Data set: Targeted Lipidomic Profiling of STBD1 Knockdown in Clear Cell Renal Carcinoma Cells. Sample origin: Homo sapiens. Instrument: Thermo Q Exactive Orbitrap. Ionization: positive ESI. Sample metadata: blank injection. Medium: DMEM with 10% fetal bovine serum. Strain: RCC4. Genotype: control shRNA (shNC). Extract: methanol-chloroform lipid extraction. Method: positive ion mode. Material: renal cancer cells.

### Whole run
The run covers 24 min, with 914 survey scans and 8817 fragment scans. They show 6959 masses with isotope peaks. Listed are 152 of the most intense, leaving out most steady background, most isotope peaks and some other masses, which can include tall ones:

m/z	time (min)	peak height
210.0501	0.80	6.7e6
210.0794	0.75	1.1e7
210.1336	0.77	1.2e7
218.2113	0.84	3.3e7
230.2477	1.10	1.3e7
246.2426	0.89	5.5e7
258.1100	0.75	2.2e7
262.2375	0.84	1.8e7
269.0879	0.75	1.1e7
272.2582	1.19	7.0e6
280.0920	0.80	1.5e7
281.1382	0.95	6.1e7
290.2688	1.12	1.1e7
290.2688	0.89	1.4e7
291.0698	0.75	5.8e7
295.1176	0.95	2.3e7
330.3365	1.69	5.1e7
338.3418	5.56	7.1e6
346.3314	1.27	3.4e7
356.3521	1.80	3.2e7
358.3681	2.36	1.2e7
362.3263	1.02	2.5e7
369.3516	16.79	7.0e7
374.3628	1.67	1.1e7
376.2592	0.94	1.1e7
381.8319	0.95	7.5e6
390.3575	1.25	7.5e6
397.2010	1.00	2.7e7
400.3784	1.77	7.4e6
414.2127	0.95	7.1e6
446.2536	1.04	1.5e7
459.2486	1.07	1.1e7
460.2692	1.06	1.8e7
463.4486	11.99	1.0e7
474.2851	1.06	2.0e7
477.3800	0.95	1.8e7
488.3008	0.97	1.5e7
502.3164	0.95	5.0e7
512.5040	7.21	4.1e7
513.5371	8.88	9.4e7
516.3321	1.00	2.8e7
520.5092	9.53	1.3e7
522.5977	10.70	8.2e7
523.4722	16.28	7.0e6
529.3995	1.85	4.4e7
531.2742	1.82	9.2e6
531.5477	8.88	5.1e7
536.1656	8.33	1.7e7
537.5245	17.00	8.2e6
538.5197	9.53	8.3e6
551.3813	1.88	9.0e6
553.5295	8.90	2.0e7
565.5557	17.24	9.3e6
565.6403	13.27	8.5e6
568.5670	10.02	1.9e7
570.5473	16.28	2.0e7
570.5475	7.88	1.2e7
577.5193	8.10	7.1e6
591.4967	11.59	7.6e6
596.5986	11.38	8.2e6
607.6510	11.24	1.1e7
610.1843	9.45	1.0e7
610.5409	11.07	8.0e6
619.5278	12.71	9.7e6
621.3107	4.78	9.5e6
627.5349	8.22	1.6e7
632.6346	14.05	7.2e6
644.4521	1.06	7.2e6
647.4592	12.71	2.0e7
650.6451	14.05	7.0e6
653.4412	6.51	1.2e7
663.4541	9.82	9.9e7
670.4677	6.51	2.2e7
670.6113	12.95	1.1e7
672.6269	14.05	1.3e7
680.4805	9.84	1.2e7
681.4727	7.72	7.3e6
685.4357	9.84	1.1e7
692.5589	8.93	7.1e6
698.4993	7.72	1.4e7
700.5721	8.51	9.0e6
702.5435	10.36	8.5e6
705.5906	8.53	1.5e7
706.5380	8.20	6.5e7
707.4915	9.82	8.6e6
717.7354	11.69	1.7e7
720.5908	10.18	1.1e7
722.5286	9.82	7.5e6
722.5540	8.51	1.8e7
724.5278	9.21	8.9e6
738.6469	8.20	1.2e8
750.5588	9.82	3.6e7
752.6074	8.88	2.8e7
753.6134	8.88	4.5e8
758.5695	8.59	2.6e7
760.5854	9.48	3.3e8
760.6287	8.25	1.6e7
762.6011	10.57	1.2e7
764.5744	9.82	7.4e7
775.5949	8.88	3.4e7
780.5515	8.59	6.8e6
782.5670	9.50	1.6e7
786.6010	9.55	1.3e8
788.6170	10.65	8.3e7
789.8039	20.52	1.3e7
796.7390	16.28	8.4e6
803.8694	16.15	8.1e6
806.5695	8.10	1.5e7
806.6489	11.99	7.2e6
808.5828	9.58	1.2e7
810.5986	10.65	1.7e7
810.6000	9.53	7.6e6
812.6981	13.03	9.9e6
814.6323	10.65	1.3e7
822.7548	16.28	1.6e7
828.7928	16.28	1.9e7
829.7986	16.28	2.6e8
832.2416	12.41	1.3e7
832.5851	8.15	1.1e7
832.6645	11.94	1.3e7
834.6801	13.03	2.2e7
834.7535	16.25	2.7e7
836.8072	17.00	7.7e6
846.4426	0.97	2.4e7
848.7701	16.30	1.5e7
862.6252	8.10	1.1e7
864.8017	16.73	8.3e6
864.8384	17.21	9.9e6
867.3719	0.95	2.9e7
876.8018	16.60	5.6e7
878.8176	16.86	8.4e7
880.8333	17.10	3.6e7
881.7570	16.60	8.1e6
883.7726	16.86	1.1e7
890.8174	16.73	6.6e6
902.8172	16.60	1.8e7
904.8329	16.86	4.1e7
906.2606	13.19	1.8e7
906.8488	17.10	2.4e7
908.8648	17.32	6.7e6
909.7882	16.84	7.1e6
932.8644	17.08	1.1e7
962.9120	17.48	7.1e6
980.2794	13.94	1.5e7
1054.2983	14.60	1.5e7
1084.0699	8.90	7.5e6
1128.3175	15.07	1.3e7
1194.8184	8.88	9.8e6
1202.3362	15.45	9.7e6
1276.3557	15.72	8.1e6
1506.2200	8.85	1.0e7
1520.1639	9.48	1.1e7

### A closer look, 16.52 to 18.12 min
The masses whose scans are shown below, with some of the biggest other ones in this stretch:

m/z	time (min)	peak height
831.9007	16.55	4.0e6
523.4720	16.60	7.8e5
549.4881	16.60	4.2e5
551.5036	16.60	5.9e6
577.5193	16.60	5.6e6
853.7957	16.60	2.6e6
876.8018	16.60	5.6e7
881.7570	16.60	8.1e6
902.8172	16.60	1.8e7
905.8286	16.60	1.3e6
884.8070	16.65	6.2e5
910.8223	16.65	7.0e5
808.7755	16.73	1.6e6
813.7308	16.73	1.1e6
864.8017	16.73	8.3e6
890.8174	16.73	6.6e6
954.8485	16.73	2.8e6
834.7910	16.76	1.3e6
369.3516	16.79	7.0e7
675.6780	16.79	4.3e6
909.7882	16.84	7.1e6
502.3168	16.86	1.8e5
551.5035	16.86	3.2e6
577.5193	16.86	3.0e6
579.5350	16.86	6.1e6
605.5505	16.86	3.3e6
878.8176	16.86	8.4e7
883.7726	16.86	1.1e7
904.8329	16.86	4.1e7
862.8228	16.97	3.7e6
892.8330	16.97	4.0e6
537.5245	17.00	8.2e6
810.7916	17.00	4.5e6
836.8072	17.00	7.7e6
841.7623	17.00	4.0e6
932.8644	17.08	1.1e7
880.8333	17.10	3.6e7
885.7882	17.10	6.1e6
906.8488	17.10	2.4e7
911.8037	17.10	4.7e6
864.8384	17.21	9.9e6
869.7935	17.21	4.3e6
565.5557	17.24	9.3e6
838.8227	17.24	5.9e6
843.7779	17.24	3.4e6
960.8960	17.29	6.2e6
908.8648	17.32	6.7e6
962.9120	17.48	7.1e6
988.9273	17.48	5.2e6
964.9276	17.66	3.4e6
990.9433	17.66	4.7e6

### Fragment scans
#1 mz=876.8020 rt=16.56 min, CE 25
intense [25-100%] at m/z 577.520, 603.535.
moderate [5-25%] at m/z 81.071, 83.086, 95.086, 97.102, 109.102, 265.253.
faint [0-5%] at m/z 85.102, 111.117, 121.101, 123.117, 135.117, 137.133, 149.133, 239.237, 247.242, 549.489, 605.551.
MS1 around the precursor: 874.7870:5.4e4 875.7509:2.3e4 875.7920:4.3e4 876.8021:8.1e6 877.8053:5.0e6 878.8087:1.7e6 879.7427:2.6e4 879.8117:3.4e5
Level 3: TG 52:2 | C55H102O6 | [M+NH4]+.
Fragment ions: m/z 81.071 C6H9+; m/z 83.086 C6H11+; m/z 95.086 C7H11+; m/z 97.102 C7H13+; m/z 109.102 C8H13+; m/z 121.101 C9H13+; m/z 123.117 C9H15+; m/z 135.117 C10H15+; m/z 549.489 C35H65O4+

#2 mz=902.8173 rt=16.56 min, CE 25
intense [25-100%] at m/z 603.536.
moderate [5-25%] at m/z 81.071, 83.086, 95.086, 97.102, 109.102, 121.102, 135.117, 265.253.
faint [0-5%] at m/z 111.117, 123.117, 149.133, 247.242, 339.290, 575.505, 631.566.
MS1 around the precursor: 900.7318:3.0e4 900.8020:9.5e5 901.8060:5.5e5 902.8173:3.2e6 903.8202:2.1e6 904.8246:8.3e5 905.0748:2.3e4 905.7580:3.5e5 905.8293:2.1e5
[M+NH4]+ of TG 54:3, C57H104O6 (rule-based lipid annotation).
Fragment ions: m/z 81.071 C6H9+; m/z 83.086 C6H11+; m/z 95.086 C7H11+; m/z 97.102 C7H13+; m/z 109.102 C8H13+; m/z 121.102 C9H13+; m/z 135.117 C10H15+

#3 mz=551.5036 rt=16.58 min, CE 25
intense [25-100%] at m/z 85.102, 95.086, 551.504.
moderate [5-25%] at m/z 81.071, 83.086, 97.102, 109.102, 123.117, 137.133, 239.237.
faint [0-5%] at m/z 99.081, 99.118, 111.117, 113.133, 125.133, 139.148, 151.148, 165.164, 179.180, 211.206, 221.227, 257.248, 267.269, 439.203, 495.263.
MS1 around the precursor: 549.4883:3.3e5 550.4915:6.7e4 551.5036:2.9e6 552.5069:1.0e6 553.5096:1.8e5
Ion formula C35H67O4+; adduct and structure open. Likely class: Glycerolipids.
Fragment ions: m/z 81.071 C6H9+; m/z 83.086 C6H11+; m/z 85.102 C6H13+; m/z 95.086 C7H11+; m/z 97.102 C7H13+; m/z 99.118 C7H15+; m/z 109.102 C8H13+; m/z 111.117 C8H15+; m/z 123.117 C9H15+; m/z 125.133 C9H17+; m/z 137.133 C10H17+; m/z 151.148 C11H19+; m/z 165.164 C12H21+; m/z 211.206 C14H27O+; m/z 221.227 C16H29+; m/z 551.504 C35H67O4+ (precursor)

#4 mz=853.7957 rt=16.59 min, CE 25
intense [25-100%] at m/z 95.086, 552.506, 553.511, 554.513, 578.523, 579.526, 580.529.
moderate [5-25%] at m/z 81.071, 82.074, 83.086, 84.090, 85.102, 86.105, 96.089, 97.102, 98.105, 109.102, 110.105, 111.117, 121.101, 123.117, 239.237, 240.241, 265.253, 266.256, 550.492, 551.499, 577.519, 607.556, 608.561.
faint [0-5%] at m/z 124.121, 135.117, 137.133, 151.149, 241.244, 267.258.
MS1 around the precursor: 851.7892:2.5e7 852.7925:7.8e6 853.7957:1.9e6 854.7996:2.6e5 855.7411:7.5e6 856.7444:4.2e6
Ion formula C52H105N2O6+; adduct and structure open. Another ion of the same compound would help confirm this.
Fragment ions: m/z 81.071 C6H9+; m/z 83.086 C6H11+; m/z 85.102 C6H13+; m/z 95.086 C7H11+; m/z 97.102 C7H13+; m/z 109.102 C8H13+; m/z 111.117 C8H15+; m/z 121.101 C9H13+; m/z 123.117 C9H15+; m/z 137.133 C10H17+; m/z 239.237 C16H31O+; m/z 265.253 C18H33O+; m/z 577.519 C32H69N2O6+

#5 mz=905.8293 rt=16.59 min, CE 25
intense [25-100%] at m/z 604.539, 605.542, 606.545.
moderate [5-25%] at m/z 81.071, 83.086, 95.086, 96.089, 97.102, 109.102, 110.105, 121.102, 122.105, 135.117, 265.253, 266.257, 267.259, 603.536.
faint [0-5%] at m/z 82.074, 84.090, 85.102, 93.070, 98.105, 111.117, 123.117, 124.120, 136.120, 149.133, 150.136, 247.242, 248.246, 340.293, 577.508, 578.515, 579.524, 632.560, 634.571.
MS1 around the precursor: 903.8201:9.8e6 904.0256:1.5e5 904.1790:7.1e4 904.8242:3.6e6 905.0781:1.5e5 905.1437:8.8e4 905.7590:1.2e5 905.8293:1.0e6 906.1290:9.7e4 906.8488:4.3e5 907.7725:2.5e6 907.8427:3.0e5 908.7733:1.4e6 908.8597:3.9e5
Fragments with one fitting formula: 121.102 C9H13+, 109.102 C8H13+, 97.102 C7H13+, 95.086 C7H11+, 83.086 C6H11+, 81.071 C6H9+. No confident formula. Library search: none.

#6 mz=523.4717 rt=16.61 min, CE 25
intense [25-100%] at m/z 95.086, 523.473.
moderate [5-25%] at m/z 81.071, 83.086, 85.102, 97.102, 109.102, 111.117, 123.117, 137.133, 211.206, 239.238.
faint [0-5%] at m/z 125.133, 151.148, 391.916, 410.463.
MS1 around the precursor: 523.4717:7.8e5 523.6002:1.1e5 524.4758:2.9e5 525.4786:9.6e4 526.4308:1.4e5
Ion formula probably C33H63O4+.
Fragment ions: m/z 81.071 C6H9+; m/z 83.086 C6H11+; m/z 85.102 C6H13+; m/z 95.086 C7H11+; m/z 97.102 C7H13+; m/z 109.102 C8H13+; m/z 111.117 C8H15+; m/z 123.117 C9H15+; m/z 125.133 C9H17+; m/z 137.133 C10H17+; m/z 151.148 C11H19+; m/z 239.238 C16H31O+; m/z 523.473 C33H63O4+ (precursor)

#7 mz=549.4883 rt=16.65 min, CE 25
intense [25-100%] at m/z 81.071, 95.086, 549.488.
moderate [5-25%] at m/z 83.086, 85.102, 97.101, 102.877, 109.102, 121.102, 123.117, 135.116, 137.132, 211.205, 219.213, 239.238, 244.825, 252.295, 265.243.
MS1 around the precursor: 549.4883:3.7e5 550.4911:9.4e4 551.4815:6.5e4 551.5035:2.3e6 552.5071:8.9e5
Ion C35H65O4+, likely [M+H-H2O]+ of C35H66O5; structure open. Likely class: Glycerolipids.
Fragment ions: m/z 81.071 C6H9+; m/z 83.086 C6H11+; m/z 85.102 C6H13+; m/z 95.086 C7H11+; m/z 97.101 C7H13+; m/z 109.102 C8H13+; m/z 121.102 C9H13+; m/z 123.117 C9H15+; m/z 137.132 C10H17+; m/z 219.213 C16H27+; m/z 239.238 C16H31O+; m/z 549.488 C35H65O4+ (precursor)

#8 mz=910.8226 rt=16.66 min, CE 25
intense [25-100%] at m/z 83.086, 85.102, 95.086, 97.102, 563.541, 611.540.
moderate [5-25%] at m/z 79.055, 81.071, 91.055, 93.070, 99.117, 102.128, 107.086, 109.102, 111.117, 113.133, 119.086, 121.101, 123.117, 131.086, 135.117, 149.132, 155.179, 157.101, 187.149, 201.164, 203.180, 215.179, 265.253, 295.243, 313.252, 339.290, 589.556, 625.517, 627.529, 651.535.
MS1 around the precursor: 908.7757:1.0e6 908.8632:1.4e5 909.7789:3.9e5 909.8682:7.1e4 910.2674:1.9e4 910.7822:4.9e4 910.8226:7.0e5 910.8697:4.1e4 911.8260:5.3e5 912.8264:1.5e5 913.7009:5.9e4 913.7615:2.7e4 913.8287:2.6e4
Ion C59H108NO5+, likely [M+NH4]+ of C59H104O5; structure open. Likely class: Glycerolipids.
Fragment ions: m/z 79.055 C6H7+; m/z 81.071 C6H9+; m/z 83.086 C6H11+; m/z 85.102 C6H13+; m/z 91.055 C7H7+; m/z 93.070 C7H9+; m/z 95.086 C7H11+; m/z 97.102 C7H13+; m/z 99.117 C7H15+; m/z 107.086 C8H11+; m/z 109.102 C8H13+; m/z 111.117 C8H15+; m/z 113.133 C8H17+; m/z 119.086 C9H11+; m/z 121.101 C9H13+; m/z 123.117 C9H15+; m/z 131.086 C10H11+; m/z 135.117 C10H15+; m/z 149.132 C11H17+; m/z 155.179 C11H23+; m/z 157.101 C12H13+; m/z 187.149 C14H19+; m/z 201.164 C15H21+; m/z 203.180 C15H23+; m/z 295.243 C22H31+; m/z 339.290 C21H39O3+; m/z 563.541 C37H71O3+

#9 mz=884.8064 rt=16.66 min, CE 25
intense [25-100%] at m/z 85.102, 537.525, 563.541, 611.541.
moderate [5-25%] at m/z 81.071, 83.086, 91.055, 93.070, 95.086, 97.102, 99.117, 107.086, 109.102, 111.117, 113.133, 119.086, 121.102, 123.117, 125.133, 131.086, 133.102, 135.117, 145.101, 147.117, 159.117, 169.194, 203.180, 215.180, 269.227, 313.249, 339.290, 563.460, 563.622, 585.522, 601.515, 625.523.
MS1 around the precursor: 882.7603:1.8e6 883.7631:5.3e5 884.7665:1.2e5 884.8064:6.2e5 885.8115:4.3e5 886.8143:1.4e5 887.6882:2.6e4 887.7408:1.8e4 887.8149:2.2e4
Ion formula probably C57H106NO5+.

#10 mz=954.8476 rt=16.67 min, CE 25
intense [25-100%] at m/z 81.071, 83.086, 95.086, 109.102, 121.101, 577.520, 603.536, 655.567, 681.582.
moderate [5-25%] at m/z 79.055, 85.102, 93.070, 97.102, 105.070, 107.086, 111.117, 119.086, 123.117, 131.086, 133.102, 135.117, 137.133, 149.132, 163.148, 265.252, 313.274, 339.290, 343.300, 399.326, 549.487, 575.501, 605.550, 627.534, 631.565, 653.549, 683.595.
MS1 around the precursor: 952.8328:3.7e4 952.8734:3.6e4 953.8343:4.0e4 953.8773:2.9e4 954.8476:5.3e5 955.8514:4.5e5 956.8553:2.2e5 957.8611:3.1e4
Level 3: TG 58:5 | C61H108O6 | [M+NH4]+. Only the total of carbons and double bonds is known.
Fragment ions: m/z 79.055 C6H7+; m/z 81.071 C6H9+; m/z 83.086 C6H11+; m/z 85.102 C6H13+; m/z 93.070 C7H9+; m/z 95.086 C7H11+; m/z 97.102 C7H13+; m/z 105.070 C8H9+; m/z 107.086 C8H11+; m/z 109.102 C8H13+; m/z 111.117 C8H15+; m/z 119.086 C9H11+; m/z 121.101 C9H13+; m/z 123.117 C9H15+; m/z 131.086 C10H11+; m/z 133.102 C10H13+; m/z 135.117 C10H15+; m/z 137.133 C10H17+; m/z 163.148 C12H19+; m/z 339.290 C21H39O3+; m/z 343.300 C24H39O+; m/z 577.520 C37H69O4+; m/z 603.536 C39H71O4+

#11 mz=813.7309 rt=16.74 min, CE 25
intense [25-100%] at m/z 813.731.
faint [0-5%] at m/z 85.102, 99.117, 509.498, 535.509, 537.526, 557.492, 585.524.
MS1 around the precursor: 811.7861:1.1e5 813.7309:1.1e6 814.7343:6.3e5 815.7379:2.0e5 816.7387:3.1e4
Ion formula probably C51H98NaO5+.
Fragment ions: m/z 85.102 C6H13+; m/z 99.117 C7H15+; m/z 535.509 C33H68NaO3+; m/z 537.526 C35H69O3+; m/z 557.492 C35H66NaO3+; m/z 585.524 C37H70NaO3+; m/z 813.731 C51H98NaO5+ (precursor)

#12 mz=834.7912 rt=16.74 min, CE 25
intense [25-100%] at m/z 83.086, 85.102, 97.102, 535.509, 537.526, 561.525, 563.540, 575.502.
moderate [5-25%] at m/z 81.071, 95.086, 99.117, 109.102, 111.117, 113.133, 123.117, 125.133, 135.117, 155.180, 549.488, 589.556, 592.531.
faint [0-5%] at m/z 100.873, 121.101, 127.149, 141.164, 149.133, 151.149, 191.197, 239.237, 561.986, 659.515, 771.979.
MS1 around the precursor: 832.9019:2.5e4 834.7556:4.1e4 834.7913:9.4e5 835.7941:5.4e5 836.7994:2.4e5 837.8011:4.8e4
Ion formula C53H104NO5+; adduct and structure open.

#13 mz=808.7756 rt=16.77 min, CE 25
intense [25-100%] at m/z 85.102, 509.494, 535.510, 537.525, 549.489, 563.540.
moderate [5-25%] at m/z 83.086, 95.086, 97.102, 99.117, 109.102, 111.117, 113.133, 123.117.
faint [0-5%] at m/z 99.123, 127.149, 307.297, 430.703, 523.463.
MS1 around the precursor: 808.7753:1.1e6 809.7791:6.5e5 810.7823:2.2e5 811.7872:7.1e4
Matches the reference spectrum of TG O-48:1: C51H98O5, ion [M+NH4]+. Only the total of carbons and double bonds is known. Class: ether triacylglycerol.
Fragment ions: m/z 83.086 C6H11+; m/z 85.102 C6H13+; m/z 95.086 C7H11+; m/z 97.102 C7H13+; m/z 99.117 C7H15+; m/z 109.102 C8H13+; m/z 111.117 C8H15+; m/z 113.133 C8H17+; m/z 123.117 C9H15+; m/z 127.149 C9H19+; m/z 509.494 C33H65O3+; m/z 535.510 C35H67O3+

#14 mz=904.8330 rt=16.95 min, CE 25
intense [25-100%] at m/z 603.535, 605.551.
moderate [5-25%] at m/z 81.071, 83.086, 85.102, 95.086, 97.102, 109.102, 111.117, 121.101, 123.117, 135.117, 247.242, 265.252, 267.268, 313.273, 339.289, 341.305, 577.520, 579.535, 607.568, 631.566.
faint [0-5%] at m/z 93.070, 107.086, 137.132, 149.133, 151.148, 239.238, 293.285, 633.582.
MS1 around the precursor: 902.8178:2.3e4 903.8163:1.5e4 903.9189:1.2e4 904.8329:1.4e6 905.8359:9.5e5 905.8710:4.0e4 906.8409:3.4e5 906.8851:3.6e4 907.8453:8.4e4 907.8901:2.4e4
Level 3: TG 54:2 | C57H106O6 | [M+NH4]+.
Fragment ions: m/z 81.071 C6H9+; m/z 83.086 C6H11+; m/z 85.102 C6H13+; m/z 95.086 C7H11+; m/z 97.102 C7H13+; m/z 109.102 C8H13+; m/z 111.117 C8H15+; m/z 121.101 C9H13+; m/z 123.117 C9H15+; m/z 135.117 C10H15+; m/z 149.133 C11H17+; m/z 247.242 C18H31+; m/z 607.568 C39H75O4+

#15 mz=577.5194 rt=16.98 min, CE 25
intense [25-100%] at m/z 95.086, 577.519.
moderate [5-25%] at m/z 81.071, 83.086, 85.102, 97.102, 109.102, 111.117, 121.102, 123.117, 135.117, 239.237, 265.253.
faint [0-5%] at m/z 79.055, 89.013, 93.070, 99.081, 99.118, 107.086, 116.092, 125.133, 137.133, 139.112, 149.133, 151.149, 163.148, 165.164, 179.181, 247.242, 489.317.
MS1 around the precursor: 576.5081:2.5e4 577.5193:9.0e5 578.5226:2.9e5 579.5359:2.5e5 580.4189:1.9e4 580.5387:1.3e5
Ion formula C37H69O4+; adduct and structure open. Likely class: Glycerolipids.
Fragment ions: m/z 81.071 C6H9+; m/z 83.086 C6H11+; m/z 85.102 C6H13+; m/z 93.070 C7H9+; m/z 95.086 C7H11+; m/z 97.102 C7H13+; m/z 107.086 C8H11+; m/z 109.102 C8H13+; m/z 111.117 C8H15+; m/z 121.102 C9H13+; m/z 123.117 C9H15+; m/z 125.133 C9H17+; m/z 135.117 C10H15+; m/z 137.133 C10H17+; m/z 149.133 C11H17+; m/z 151.149 C11H19+; m/z 239.237 C16H31O+; m/z 577.519 C37H69O4+ (precursor)

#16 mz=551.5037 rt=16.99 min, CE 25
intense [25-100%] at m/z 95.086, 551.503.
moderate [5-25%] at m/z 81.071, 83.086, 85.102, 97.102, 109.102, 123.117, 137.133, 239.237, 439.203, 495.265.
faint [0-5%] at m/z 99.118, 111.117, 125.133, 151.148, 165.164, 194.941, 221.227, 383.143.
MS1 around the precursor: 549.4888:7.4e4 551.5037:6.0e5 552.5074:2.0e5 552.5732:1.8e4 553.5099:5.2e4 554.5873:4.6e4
Ion formula C35H67O4+; adduct and structure open. Likely class: Glycerolipids.
Fragment ions: m/z 81.071 C6H9+; m/z 83.086 C6H11+; m/z 85.102 C6H13+; m/z 95.086 C7H11+; m/z 97.102 C7H13+; m/z 99.118 C7H15+; m/z 109.102 C8H13+; m/z 111.117 C8H15+; m/z 123.117 C9H15+; m/z 125.133 C9H17+; m/z 137.133 C10H17+; m/z 151.148 C11H19+; m/z 165.164 C12H21+; m/z 221.227 C16H29+; m/z 551.503 C35H67O4+ (precursor)

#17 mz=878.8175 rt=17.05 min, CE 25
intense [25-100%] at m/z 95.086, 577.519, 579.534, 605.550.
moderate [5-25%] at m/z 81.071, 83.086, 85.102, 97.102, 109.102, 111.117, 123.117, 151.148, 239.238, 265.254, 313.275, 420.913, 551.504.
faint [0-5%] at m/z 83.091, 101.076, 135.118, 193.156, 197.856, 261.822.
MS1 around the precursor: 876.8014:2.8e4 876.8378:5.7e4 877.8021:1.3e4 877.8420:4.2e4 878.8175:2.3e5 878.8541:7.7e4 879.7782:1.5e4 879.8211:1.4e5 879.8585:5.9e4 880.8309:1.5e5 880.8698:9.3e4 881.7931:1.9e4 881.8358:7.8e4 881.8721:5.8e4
Lipid: TG 52:1 (C55H104O6, [M+NH4]+).
Fragment ions: m/z 81.071 C6H9+; m/z 83.086 C6H11+; m/z 85.102 C6H13+; m/z 95.086 C7H11+; m/z 97.102 C7H13+; m/z 109.102 C8H13+; m/z 111.117 C8H15+; m/z 123.117 C9H15+; m/z 135.118 C10H15+; m/z 151.148 C11H19+; m/z 239.238 C16H31O+; m/z 265.254 C18H33O+; m/z 313.275 C19H37O3+; m/z 551.504 C35H67O4+

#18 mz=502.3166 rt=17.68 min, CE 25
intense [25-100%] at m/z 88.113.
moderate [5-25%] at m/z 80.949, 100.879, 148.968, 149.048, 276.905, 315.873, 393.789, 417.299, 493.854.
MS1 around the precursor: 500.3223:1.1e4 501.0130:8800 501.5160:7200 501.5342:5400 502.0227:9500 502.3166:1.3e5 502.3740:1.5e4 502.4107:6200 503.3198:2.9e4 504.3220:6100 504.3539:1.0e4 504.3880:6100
Fragments with one fitting formula: 88.113 C5H14N+. Tentative formulas, best first: C29H44NO6+ 0.15. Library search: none.

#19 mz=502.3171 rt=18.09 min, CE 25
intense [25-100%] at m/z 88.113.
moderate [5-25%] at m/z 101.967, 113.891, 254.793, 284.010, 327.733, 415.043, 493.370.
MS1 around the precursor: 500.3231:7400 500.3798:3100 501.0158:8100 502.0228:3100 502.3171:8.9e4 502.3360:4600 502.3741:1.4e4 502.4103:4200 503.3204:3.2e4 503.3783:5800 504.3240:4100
Fragments with one fitting formula: 88.113 C5H14N+. Tentative formulas, best first: C29H44NO6+ 0.10. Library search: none.

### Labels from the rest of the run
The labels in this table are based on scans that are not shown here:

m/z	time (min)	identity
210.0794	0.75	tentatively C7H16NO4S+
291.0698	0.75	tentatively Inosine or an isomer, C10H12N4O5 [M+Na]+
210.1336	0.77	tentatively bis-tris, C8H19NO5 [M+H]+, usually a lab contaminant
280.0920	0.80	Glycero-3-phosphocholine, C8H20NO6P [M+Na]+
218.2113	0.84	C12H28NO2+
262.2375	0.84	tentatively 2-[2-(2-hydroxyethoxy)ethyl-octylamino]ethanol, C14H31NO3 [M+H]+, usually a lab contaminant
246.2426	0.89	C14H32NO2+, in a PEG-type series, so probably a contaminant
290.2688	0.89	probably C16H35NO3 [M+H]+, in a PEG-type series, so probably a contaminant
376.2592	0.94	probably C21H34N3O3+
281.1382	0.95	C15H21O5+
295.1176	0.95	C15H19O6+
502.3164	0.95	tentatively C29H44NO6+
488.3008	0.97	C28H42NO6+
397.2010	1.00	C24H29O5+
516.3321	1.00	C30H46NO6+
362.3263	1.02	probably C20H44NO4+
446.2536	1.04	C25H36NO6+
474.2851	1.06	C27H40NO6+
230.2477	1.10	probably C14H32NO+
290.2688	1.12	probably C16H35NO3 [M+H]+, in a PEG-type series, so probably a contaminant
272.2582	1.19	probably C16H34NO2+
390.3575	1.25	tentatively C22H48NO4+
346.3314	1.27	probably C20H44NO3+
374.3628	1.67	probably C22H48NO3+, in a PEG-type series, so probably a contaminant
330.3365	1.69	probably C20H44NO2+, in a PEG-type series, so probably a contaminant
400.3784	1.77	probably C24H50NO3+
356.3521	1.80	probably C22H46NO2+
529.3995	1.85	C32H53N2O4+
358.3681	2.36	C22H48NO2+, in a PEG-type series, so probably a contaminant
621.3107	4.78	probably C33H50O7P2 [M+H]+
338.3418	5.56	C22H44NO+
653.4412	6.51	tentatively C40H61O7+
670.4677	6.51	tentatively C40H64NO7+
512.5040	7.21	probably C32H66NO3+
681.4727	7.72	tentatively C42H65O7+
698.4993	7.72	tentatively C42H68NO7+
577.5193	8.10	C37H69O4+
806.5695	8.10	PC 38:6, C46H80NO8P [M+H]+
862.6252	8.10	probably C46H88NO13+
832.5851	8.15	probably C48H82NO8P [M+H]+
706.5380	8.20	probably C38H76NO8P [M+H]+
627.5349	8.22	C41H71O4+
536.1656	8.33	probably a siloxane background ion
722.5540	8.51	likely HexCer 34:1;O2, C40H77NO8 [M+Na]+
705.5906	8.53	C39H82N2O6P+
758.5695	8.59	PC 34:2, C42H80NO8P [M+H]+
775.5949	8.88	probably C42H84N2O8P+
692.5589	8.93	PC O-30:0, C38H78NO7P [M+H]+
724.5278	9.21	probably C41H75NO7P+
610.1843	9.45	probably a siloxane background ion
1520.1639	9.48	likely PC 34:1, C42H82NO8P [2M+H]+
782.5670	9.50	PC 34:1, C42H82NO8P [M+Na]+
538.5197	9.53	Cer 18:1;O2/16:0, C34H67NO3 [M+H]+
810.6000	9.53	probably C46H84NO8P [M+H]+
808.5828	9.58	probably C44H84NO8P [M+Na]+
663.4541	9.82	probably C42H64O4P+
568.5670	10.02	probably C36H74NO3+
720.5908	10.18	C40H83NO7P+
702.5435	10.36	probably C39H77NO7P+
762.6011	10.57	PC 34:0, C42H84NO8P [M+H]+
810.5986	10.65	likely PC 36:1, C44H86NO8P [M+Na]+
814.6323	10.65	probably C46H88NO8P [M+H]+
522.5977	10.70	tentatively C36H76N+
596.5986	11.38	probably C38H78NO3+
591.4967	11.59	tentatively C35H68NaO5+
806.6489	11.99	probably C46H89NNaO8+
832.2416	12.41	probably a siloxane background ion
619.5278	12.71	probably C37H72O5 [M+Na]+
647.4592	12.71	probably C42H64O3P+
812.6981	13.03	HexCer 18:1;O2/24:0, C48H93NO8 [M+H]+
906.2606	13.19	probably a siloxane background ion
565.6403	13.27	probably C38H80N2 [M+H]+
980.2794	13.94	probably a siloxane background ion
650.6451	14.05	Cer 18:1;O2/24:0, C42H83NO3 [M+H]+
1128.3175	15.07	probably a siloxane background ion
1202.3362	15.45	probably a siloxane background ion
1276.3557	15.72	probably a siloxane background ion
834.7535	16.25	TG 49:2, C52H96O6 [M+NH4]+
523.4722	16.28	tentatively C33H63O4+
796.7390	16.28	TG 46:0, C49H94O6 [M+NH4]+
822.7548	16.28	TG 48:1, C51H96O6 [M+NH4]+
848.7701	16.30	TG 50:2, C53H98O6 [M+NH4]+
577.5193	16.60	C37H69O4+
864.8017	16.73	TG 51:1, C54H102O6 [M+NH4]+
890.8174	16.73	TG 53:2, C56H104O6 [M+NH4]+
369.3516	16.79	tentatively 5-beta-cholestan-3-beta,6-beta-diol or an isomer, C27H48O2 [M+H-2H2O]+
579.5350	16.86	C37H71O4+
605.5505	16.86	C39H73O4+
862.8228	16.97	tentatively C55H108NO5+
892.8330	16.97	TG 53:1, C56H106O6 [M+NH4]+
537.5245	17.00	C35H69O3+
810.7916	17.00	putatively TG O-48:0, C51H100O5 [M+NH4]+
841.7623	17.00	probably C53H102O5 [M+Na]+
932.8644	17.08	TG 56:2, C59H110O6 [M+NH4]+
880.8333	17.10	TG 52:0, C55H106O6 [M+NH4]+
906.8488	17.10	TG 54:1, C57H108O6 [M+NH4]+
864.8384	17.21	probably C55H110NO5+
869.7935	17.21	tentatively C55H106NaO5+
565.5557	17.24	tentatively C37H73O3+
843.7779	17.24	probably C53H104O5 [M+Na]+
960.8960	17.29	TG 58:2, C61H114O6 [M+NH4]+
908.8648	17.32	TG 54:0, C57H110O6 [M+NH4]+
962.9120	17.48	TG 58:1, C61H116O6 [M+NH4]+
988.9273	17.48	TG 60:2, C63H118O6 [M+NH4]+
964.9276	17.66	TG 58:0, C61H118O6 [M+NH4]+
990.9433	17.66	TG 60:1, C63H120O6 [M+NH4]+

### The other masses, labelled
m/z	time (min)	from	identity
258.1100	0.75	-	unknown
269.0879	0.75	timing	probably [M+H]+ of the molecule that gives 291.0698 (tentatively Inosine or an isomer)
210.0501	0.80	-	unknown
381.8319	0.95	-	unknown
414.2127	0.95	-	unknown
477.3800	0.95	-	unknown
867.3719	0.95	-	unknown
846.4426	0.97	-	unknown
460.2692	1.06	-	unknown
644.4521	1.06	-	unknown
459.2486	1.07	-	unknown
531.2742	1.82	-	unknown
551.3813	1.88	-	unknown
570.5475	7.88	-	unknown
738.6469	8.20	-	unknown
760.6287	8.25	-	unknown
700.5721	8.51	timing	probably [M+H]+ of the molecule that gives 722.5540 (likely HexCer 34:1;O2)
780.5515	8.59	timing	probably [M+Na]+ of the molecule that gives 758.5695 (PC 34:2)
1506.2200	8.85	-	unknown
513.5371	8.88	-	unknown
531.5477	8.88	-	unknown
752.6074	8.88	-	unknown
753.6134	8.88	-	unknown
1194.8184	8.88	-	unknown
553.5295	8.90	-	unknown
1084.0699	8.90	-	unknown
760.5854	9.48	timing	probably [M+H]+ of the molecule that gives 782.5670 (PC 34:1)
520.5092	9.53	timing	probably [M+H-H2O]+ of the molecule that gives 538.5197 (Cer 18:1;O2/16:0)
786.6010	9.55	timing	probably [M+H]+ of the molecule that gives 808.5828 (C44H84NO8P)
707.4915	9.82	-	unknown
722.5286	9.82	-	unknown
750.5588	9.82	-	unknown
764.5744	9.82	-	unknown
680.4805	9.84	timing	probably [M+NH4]+ of the molecule that gives 663.4541 (C42H63O4P)
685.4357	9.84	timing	probably [M+Na]+ of the molecule that gives 663.4541 (C42H63O4P)
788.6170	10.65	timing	probably [M+H]+ of the molecule that gives 810.5986 (likely PC 36:1)
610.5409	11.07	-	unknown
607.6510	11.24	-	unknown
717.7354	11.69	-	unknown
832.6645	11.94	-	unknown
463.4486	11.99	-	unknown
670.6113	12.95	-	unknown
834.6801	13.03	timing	probably [M+Na]+ of the molecule that gives 812.6981 (HexCer 18:1;O2/24:0)
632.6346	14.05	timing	probably [M+H-H2O]+ of the molecule that gives 650.6451 (Cer 18:1;O2/24:0)
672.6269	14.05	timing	probably [M+Na]+ of the molecule that gives 650.6451 (Cer 18:1;O2/24:0)
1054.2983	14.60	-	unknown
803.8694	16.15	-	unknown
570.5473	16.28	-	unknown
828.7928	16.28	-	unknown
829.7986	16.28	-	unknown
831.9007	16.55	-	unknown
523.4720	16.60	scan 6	tentatively C33H63O4+
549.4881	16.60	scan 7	probably C35H66O5 [M+H-H2O]+
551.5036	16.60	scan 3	C35H67O4+
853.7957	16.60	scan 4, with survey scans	probably an isotope peak of 850.7861, and not the ion that its scan alone suggests
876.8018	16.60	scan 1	TG 52:2, C55H102O6 [M+NH4]+
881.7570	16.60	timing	probably [M+Na]+ of the molecule that gives 876.8018 (TG 52:2)
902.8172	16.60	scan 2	TG 54:3, C57H104O6 [M+NH4]+
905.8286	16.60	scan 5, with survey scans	probably an isotope peak of 902.8172
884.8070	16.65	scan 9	tentatively C57H106NO5+
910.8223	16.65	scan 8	probably C59H104O5 [M+NH4]+
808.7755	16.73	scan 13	putatively TG O-48:1, C51H98O5 [M+NH4]+
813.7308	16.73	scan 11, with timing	probably [M+Na]+ of the molecule that gives 808.7755 (putatively TG O-48:1)
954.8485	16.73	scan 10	TG 58:5, C61H108O6 [M+NH4]+
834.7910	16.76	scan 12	probably C53H104NO5+
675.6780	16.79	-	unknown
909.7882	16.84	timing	probably [M+Na]+ of the molecule that gives 904.8329 (TG 54:2)
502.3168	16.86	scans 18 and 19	unknown
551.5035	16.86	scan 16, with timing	C35H67O4+, probably an in-source fragment of the molecule that gives 878.8176 (TG 52:1)
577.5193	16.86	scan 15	C37H69O4+
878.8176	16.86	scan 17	TG 52:1, C55H104O6 [M+NH4]+
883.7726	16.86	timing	probably [M+Na]+ of the molecule that gives 878.8176 (TG 52:1)
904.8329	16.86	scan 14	TG 54:2, C57H106O6 [M+NH4]+
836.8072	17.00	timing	probably [M+NH4]+ of the molecule that gives 841.7623 (C53H102O5)
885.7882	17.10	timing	probably [M+Na]+ of the molecule that gives 880.8333 (TG 52:0)
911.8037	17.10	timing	probably [M+Na]+ of the molecule that gives 906.8488 (TG 54:1)
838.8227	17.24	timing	probably [M+NH4]+ of the molecule that gives 843.7779 (C53H104O5)
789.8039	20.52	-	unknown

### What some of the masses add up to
- At 0.75 min, 2 masses probably come from one molecule, tentatively Inosine or an isomer (C10H12N4O5): 291.0698 [M+Na]+ and 269.0879 [M+H]+.
- At 8.51 min, 2 masses probably come from one molecule, likely HexCer 34:1;O2 (C40H77NO8): 722.5540 [M+Na]+ and 700.5721 [M+H]+.
- At 8.59 min, 2 masses probably come from one molecule, PC 34:2 (C42H80NO8P): 758.5695 [M+H]+ and 780.5515 [M+Na]+.
- At 9.50 min, 2 masses probably come from one molecule, PC 34:1 (C42H82NO8P): 782.5670 [M+Na]+ and 760.5854 [M+H]+.
- At 9.53 min, 2 masses probably come from one molecule, Cer 18:1;O2/16:0 (C34H67NO3): 538.5197 [M+H]+ and 520.5092 [M+H-H2O]+.
- At 9.58 min, 2 masses probably come from one molecule, C44H84NO8P: 808.5828 [M+Na]+ and 786.6010 [M+H]+.
- At 9.82 min, 3 masses probably come from one molecule, C42H63O4P: 663.4541 [M+H]+, 685.4357 [M+Na]+ and 680.4805 [M+NH4]+.
- At 10.65 min, 2 masses probably come from one molecule, likely PC 36:1 (C44H86NO8P): 810.5986 [M+Na]+ and 788.6170 [M+H]+.
- At 13.03 min, 2 masses probably come from one molecule, HexCer 18:1;O2/24:0 (C48H93NO8): 812.6981 [M+H]+ and 834.6801 [M+Na]+.
- At 14.05 min, 3 masses probably come from one molecule, Cer 18:1;O2/24:0 (C42H83NO3): 650.6451 [M+H]+, 672.6269 [M+Na]+ and 632.6346 [M+H-H2O]+.
- At 16.60 min, 2 masses probably come from one molecule, TG 52:2 (C55H102O6): 876.8018 [M+NH4]+ and 881.7570 [M+Na]+.
- At 16.73 min, 2 masses probably come from one molecule, putatively TG O-48:1 (C51H98O5): 808.7755 [M+NH4]+ and 813.7308 [M+Na]+.
- At 16.86 min, 3 masses probably come from one molecule, TG 52:1 (C55H104O6): 878.8176 [M+NH4]+, 883.7726 [M+Na]+ and 551.5035 fragment.
- At 16.86 min, 2 masses probably come from one molecule, TG 54:2 (C57H106O6): 904.8329 [M+NH4]+ and 909.7882 [M+Na]+.
- At 17.00 min, 2 masses probably come from one molecule, C53H102O5: 841.7623 [M+Na]+ and 836.8072 [M+NH4]+.
- At 17.10 min, 2 masses probably come from one molecule, TG 52:0 (C55H106O6): 880.8333 [M+NH4]+ and 885.7882 [M+Na]+.
- At 17.10 min, 2 masses probably come from one molecule, TG 54:1 (C57H108O6): 906.8488 [M+NH4]+ and 911.8037 [M+Na]+.
- At 17.24 min, 2 masses probably come from one molecule, C53H104O5: 843.7779 [M+Na]+ and 838.8227 [M+NH4]+.